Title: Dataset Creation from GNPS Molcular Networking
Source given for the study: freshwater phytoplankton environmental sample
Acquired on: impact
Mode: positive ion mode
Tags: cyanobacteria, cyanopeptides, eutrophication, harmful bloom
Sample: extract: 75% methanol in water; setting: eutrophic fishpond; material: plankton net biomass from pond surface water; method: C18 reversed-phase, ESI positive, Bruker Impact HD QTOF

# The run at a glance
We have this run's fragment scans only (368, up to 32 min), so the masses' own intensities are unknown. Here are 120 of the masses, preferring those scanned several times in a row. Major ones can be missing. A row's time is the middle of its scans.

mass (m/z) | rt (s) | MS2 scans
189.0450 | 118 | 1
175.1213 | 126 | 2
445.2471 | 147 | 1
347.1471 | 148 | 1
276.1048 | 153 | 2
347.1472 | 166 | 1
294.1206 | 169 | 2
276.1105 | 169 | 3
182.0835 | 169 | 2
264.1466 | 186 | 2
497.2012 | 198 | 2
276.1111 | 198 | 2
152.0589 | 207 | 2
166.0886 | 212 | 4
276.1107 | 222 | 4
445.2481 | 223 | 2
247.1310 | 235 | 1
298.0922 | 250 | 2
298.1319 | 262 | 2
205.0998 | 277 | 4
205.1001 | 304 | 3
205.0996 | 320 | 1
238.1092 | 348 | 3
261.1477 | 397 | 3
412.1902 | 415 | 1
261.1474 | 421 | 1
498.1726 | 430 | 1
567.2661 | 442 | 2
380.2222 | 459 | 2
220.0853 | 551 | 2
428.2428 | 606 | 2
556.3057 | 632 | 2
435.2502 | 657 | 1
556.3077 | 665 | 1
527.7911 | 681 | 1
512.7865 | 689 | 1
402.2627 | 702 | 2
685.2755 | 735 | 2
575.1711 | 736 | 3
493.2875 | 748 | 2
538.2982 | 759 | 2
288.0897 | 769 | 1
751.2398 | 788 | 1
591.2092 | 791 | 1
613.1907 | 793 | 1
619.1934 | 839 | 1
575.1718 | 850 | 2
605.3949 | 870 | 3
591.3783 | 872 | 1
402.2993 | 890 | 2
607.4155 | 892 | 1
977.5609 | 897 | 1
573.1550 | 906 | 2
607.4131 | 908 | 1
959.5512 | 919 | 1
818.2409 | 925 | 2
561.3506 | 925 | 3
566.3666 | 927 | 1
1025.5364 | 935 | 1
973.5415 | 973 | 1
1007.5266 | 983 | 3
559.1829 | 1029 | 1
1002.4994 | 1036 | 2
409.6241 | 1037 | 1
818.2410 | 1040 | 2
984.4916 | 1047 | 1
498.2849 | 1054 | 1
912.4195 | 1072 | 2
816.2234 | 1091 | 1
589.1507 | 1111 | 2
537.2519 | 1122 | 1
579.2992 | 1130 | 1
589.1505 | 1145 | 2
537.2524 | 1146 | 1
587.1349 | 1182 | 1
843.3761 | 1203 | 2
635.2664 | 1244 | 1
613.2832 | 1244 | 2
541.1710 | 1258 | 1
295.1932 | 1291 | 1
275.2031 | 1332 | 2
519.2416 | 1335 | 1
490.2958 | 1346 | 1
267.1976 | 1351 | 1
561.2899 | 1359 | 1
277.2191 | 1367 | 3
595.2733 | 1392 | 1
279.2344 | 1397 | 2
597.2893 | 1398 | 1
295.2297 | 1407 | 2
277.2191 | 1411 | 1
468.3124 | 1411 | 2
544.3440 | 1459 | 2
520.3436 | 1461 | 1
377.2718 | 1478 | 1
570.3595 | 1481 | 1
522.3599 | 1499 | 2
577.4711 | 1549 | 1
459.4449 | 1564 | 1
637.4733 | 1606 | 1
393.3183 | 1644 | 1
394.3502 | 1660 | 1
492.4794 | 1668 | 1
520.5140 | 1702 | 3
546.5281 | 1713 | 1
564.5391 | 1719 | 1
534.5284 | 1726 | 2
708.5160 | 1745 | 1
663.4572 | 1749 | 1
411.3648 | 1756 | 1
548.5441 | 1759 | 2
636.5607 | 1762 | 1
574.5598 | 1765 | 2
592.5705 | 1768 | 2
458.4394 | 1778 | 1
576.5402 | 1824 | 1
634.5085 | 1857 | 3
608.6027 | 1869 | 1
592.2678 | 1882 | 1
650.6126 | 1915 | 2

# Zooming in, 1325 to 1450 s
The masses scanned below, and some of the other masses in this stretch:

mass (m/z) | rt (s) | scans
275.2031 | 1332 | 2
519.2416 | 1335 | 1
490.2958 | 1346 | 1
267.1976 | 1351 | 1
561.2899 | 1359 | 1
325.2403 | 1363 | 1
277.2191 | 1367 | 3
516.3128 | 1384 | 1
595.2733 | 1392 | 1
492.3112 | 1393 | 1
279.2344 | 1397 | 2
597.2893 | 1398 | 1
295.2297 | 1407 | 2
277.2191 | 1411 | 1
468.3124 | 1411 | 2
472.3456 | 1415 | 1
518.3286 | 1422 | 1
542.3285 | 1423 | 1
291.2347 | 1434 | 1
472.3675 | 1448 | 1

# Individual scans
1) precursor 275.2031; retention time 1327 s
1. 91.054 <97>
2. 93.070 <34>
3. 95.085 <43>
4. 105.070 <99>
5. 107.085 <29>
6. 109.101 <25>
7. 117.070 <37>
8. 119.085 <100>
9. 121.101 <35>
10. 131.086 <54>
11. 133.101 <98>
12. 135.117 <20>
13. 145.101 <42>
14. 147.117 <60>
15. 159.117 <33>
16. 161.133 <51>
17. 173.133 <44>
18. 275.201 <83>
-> The ion is C18H27O2+. Class: Fatty Acyls.
Fragment ions: 91.054 = C7H7+; 93.070 = C7H9+; 95.085 = C7H11+; 105.070 = C8H9+; 107.085 = C8H11+; 109.101 = C8H13+; 117.070 = C9H9+; 119.085 = C9H11+; 121.101 = C9H13+; 131.086 = C10H11+; 133.101 = C10H13+; 135.117 = C10H15+; 145.101 = C11H13+; 147.117 = C11H15+; 159.117 = C12H15+; 161.133 = C12H17+; 173.133 = C13H17+; 275.201 = C18H27O2+ precursor

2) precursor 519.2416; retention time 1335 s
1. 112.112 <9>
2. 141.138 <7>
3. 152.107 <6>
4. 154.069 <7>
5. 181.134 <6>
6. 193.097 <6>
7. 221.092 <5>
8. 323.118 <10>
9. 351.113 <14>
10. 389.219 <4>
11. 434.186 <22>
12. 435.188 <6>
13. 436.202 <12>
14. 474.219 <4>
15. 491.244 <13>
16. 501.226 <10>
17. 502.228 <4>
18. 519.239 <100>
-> Precursor loses H2O to 501.226, CO to 491.244. Small ions: 141.138 C8H17N2+, 112.112 C7H14N+. Formula candidates: C23H39N2O9S+ 0.33. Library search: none.

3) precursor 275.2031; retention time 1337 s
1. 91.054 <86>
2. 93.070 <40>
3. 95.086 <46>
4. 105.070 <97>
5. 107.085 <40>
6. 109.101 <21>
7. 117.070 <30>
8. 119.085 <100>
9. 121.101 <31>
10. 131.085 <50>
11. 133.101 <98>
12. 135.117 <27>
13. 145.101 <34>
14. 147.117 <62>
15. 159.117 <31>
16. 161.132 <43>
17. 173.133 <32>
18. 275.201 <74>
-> The ion is C18H27O2+. Class: Fatty Acyls.
Fragment ions: 91.054 = C7H7+; 93.070 = C7H9+; 95.086 = C7H11+; 105.070 = C8H9+; 107.085 = C8H11+; 109.101 = C8H13+; 117.070 = C9H9+; 119.085 = C9H11+; 121.101 = C9H13+; 131.085 = C10H11+; 133.101 = C10H13+; 135.117 = C10H15+; 145.101 = C11H13+; 147.117 = C11H15+; 159.117 = C12H15+; 161.132 = C12H17+; 173.133 = C13H17+; 275.201 = C18H27O2+ precursor

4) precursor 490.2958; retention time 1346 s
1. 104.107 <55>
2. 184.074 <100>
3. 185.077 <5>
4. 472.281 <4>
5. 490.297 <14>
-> C24H45NO7P+; most likely C24H44NO7P as [M+H]+. No structure assigned. Class: Glycerophospholipids.
Fragment ions: 104.107 = C5H14NO+; 184.074 = C5H15NO4P+; 472.281 = C24H43NO6P+; 490.297 = C24H45NO7P+ precursor

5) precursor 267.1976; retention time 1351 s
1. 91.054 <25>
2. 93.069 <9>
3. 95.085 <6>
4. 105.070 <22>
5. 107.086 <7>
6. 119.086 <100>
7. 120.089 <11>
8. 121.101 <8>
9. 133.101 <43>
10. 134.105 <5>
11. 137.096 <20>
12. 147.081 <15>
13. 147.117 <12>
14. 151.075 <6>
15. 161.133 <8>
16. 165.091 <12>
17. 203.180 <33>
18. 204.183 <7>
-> The ion is C16H27O3+.
Fragment ions: 91.054 = C7H7+; 93.069 = C7H9+; 95.085 = C7H11+; 105.070 = C8H9+; 107.086 = C8H11+; 119.086 = C9H11+; 121.101 = C9H13+; 133.101 = C10H13+; 137.096 = C9H13O+; 147.117 = C11H15+; 151.075 = C9H11O2+; 161.133 = C12H17+; 165.091 = C10H13O2+; 203.180 = C15H23+

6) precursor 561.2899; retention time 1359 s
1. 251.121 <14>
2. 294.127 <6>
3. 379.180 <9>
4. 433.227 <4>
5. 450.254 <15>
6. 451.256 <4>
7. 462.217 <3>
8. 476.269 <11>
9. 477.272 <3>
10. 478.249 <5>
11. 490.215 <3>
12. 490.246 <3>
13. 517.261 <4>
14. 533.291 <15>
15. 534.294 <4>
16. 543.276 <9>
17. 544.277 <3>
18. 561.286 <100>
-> Precursor loses H2O to 543.276, CO to 533.291. No formula scored well. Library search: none.

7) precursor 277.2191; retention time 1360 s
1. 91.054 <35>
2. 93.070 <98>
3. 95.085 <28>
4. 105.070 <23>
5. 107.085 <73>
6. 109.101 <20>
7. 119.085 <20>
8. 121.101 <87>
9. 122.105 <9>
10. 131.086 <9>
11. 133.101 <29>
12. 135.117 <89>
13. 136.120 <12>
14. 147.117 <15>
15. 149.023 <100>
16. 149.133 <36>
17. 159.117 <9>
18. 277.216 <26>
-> The ion is C18H29O2+. Class: Fatty Acyls.
Fragment ions: 91.054 = C7H7+; 93.070 = C7H9+; 95.085 = C7H11+; 105.070 = C8H9+; 107.085 = C8H11+; 109.101 = C8H13+; 119.085 = C9H11+; 121.101 = C9H13+; 131.086 = C10H11+; 133.101 = C10H13+; 135.117 = C10H15+; 147.117 = C11H15+; 149.133 = C11H17+; 159.117 = C12H15+; 277.216 = C18H29O2+ precursor

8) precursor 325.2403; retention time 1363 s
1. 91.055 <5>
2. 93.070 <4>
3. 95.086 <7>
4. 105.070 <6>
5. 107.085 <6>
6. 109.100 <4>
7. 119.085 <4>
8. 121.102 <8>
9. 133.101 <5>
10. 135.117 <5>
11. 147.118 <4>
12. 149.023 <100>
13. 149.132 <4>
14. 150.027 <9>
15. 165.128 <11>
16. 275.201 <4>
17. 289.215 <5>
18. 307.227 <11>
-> The ion is C19H33O4+.

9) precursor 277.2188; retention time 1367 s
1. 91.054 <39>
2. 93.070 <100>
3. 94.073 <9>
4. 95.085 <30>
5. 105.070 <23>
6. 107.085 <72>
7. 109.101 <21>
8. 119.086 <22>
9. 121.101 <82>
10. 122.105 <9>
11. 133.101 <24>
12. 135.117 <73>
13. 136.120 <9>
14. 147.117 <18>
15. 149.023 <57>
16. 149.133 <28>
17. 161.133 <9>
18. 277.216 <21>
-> The ion is C18H29O2+.
Fragment ions: 91.054 = C7H7+; 93.070 = C7H9+; 95.085 = C7H11+; 105.070 = C8H9+; 107.085 = C8H11+; 109.101 = C8H13+; 119.086 = C9H11+; 121.101 = C9H13+; 133.101 = C10H13+; 135.117 = C10H15+; 147.117 = C11H15+; 149.133 = C11H17+; 161.133 = C12H17+; 277.216 = C18H29O2+ precursor

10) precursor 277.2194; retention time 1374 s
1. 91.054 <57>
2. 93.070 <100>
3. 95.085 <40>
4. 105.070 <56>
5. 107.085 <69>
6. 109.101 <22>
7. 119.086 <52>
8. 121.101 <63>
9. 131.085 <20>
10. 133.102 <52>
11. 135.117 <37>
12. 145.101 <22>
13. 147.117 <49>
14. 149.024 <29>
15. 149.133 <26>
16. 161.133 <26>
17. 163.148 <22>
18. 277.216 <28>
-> The ion is C18H29O2+.
Fragment ions: 91.054 = C7H7+; 93.070 = C7H9+; 95.085 = C7H11+; 105.070 = C8H9+; 107.085 = C8H11+; 109.101 = C8H13+; 119.086 = C9H11+; 121.101 = C9H13+; 131.085 = C10H11+; 133.102 = C10H13+; 135.117 = C10H15+; 145.101 = C11H13+; 147.117 = C11H15+; 149.133 = C11H17+; 161.133 = C12H17+; 163.148 = C12H19+; 277.216 = C18H29O2+ precursor

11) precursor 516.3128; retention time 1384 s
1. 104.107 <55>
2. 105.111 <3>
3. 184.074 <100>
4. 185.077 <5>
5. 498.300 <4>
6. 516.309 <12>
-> Lipid: LPC 18:4 (C26H46NO7P, [M+H]+).
Fragment ions: 104.107 = C5H14NO+; 184.074 = C5H15NO4P+; 516.309 = C26H47NO7P+ precursor

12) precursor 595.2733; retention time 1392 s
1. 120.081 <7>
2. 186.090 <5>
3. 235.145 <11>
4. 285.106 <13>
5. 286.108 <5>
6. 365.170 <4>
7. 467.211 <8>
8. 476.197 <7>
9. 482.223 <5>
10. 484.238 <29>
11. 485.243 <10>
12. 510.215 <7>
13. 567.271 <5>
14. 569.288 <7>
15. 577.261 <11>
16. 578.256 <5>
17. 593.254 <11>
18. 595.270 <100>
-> Small ions: 120.081 C8H10N+. Commonly read as 120.081 (phenylalanine immonium), though other structures fit. Formula candidates: C29H43N2O9S+ 0.49. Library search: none.

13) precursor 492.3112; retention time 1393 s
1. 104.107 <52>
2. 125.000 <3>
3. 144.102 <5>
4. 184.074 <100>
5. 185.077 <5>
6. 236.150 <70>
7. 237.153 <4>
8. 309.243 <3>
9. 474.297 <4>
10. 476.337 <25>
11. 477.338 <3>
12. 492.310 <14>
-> [M+H]+ of LPC 16:2, C24H46NO7P (rule-based lipid annotation). Double-bond position and branching are not determined.
Fragment ions: 104.107 = C5H14NO+; 144.102 = C7H14NO2+; 184.074 = C5H15NO4P+; 474.297 = C24H45NO6P+; 492.310 = C24H47NO7P+ precursor

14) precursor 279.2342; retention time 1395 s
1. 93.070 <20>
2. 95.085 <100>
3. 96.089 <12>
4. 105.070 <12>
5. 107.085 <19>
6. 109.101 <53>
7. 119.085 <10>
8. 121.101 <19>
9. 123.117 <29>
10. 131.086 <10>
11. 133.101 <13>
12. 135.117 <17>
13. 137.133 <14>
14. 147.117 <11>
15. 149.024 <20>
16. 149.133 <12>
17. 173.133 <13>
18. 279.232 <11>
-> C18H30O2, [M+H]+: FA 18:3 or an isomer (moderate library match). Belongs to fatty acid.
Fragment ions: 93.070 = C7H9+; 95.085 = C7H11+; 105.070 = C8H9+; 107.085 = C8H11+; 109.101 = C8H13+; 119.085 = C9H11+; 121.101 = C9H13+; 123.117 = C9H15+; 131.086 = C10H11+; 133.101 = C10H13+; 135.117 = C10H15+; 137.133 = C10H17+; 147.117 = C11H15+; 149.133 = C11H17+; 279.232 = C18H31O2+ precursor

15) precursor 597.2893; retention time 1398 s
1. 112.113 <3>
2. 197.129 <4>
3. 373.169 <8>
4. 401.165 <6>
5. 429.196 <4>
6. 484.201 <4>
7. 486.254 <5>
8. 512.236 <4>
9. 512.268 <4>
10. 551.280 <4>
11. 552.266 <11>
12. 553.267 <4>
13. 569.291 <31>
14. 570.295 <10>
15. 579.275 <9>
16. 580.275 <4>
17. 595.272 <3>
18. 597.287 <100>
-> Ion formula probably C30H41N6O5S+.
Fragment ions: 112.113 = C7H14N+; 197.129 = C10H17N2O2+; 429.196 = C22H29N4O3S+; 484.201 = C24H30N5O4S+; 486.254 = C25H36N5O3S+; 551.280 = C29H39N6O3S+; 552.266 = C29H38N5O4S+; 569.291 = C29H41N6O4S+; 579.275 = C30H39N6O4S+; 597.287 = C30H41N6O5S+ precursor

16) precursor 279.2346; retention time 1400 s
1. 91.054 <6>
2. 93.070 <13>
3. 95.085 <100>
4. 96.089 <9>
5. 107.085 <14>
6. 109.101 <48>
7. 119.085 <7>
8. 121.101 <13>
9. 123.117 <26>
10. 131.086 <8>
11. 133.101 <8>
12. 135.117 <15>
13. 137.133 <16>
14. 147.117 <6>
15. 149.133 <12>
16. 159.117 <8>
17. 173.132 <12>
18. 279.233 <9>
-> [M+H]+ of C18H30O2. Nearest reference: FA 18:3; the fit is partial. (fatty acid).
Fragment ions: 91.054 = C7H7+; 93.070 = C7H9+; 95.085 = C7H11+; 107.085 = C8H11+; 109.101 = C8H13+; 119.085 = C9H11+; 121.101 = C9H13+; 123.117 = C9H15+; 131.086 = C10H11+; 133.101 = C10H13+; 135.117 = C10H15+; 137.133 = C10H17+; 147.117 = C11H15+; 149.133 = C11H17+; 279.233 = C18H31O2+ precursor

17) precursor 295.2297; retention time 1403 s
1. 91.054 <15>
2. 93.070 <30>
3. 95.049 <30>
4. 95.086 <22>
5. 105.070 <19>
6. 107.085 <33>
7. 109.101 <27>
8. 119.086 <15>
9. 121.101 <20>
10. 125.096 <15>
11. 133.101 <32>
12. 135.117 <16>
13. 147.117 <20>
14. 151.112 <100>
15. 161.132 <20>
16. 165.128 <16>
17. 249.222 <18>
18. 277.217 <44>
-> The ion is C18H31O3+.
Fragment ions: 91.054 = C7H7+; 93.070 = C7H9+; 95.049 = C6H7O+; 95.086 = C7H11+; 105.070 = C8H9+; 107.085 = C8H11+; 109.101 = C8H13+; 119.086 = C9H11+; 121.101 = C9H13+; 125.096 = C8H13O+; 133.101 = C10H13+; 135.117 = C10H15+; 147.117 = C11H15+; 151.112 = C10H15O+; 161.132 = C12H17+; 165.128 = C11H17O+; 249.222 = C17H29O+; 277.217 = C18H29O2+

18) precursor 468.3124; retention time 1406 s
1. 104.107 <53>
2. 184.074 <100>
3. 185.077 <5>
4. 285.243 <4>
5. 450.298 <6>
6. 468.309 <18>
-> lysophosphatidylcholine; LPC 14:0; C22H46NO7P; [M+H]+.
Fragment ions: 104.107 = C5H14NO+; 184.074 = C5H15NO4P+; 450.298 = C22H45NO6P+; 468.309 = C22H47NO7P+ precursor

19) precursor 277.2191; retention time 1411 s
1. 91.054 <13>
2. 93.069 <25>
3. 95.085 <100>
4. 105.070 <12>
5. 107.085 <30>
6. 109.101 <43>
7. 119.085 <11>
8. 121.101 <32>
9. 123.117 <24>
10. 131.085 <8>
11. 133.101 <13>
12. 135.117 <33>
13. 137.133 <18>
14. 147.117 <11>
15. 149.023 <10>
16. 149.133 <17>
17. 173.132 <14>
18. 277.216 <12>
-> The ion is C18H29O2+.
Fragment ions: 91.054 = C7H7+; 93.069 = C7H9+; 95.085 = C7H11+; 105.070 = C8H9+; 107.085 = C8H11+; 109.101 = C8H13+; 119.085 = C9H11+; 121.101 = C9H13+; 123.117 = C9H15+; 131.085 = C10H11+; 133.101 = C10H13+; 135.117 = C10H15+; 137.133 = C10H17+; 147.117 = C11H15+; 149.133 = C11H17+; 173.132 = C13H17+; 277.216 = C18H29O2+ precursor

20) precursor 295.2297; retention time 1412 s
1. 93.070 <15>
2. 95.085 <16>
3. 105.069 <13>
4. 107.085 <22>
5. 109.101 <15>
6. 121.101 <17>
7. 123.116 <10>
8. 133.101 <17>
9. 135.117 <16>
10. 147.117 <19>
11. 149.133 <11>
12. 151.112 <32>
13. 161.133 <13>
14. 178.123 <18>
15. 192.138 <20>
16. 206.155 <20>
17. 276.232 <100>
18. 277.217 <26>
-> The ion is C18H31O3+.
Fragment ions: 93.070 = C7H9+; 95.085 = C7H11+; 105.069 = C8H9+; 107.085 = C8H11+; 109.101 = C8H13+; 121.101 = C9H13+; 123.116 = C9H15+; 133.101 = C10H13+; 135.117 = C10H15+; 147.117 = C11H15+; 149.133 = C11H17+; 151.112 = C10H15O+; 161.133 = C12H17+; 277.217 = C18H29O2+

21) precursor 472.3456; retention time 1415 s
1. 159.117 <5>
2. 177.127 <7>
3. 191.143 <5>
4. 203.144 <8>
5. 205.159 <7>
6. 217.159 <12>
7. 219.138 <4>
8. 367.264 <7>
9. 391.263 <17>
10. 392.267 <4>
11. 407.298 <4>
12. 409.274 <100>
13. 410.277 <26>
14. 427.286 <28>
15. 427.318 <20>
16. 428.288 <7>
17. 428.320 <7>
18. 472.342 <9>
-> Ion formula probably C29H46NO4+.
Fragment ions: 159.117 = C12H15+; 177.127 = C12H17O+; 191.143 = C13H19O+; 203.144 = C14H19O+; 205.159 = C14H21O+; 217.159 = C15H21O+; 367.264 = C25H35O2+; 391.263 = C27H35O2+; 409.274 = C27H37O3+; 427.286 = C27H39O4+; 472.342 = C29H46NO4+ precursor

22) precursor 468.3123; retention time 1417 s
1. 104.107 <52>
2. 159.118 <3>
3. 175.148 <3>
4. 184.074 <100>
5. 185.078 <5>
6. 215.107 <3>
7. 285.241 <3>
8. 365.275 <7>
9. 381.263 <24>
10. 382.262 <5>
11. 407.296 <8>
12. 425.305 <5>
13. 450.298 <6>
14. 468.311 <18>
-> Level 3: LPC 14:0 | C22H46NO7P | [M+H]+.
Fragment ions: 104.107 = C5H14NO+; 184.074 = C5H15NO4P+; 425.305 = C21H46O6P+; 450.298 = C22H45NO6P+; 468.311 = C22H47NO7P+ precursor

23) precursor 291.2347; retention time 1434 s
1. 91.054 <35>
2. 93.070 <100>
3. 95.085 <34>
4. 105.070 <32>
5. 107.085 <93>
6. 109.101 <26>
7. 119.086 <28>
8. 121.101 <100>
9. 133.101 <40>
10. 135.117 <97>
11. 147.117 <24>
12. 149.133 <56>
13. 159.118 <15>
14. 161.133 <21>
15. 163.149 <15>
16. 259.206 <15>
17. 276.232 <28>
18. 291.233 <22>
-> The ion is C19H31O2+. Class: Fatty Acyls.
Fragment ions: 91.054 = C7H7+; 93.070 = C7H9+; 95.085 = C7H11+; 105.070 = C8H9+; 107.085 = C8H11+; 109.101 = C8H13+; 119.086 = C9H11+; 121.101 = C9H13+; 133.101 = C10H13+; 135.117 = C10H15+; 147.117 = C11H15+; 149.133 = C11H17+; 159.118 = C12H15+; 161.133 = C12H17+; 163.149 = C12H19+; 259.206 = C18H27O+; 291.233 = C19H31O2+ precursor

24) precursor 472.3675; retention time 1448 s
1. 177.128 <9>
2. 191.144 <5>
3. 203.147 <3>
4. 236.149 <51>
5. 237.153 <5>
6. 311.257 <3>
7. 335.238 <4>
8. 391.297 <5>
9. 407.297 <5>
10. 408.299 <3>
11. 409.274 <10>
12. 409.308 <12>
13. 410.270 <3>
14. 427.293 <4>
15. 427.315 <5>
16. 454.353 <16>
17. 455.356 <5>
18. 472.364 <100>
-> Level 3: LDGTS 16:1 | C26H49NO6 | [M+H]+.
Fragment ions: 177.128 = C12H17O+; 191.144 = C13H19O+; 236.149 = C10H22NO5+; 311.257 = C19H35O3+; 454.353 = C26H48NO5+; 472.364 = C26H50NO6+ precursor

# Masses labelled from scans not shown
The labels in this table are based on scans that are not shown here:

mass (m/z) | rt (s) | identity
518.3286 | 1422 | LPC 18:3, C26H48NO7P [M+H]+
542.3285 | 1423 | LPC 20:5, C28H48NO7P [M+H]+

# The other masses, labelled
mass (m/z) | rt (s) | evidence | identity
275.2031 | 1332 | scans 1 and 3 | C18H27O2+
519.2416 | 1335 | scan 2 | unknown
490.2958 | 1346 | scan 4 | probably C24H44NO7P [M+H]+
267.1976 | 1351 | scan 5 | C16H27O3+
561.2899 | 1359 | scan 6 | unknown
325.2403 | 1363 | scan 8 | probably C19H33O4+
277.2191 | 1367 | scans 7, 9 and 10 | C18H29O2+
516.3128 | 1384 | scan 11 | LPC 18:4, C26H46NO7P [M+H]+
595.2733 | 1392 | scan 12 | unknown
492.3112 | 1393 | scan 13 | LPC 16:2, C24H46NO7P [M+H]+
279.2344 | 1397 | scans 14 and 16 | tentatively FA 18:3 or an isomer, C18H30O2 [M+H]+
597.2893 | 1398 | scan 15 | tentatively C30H41N6O5S+
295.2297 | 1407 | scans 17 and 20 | C18H31O3+
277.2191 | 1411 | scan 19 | C18H29O2+
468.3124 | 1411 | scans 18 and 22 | LPC 14:0, C22H46NO7P [M+H]+
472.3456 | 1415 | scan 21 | tentatively C29H46NO4+
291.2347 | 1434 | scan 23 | C19H31O2+
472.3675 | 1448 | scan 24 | LDGTS 16:1, C26H49NO6 [M+H]+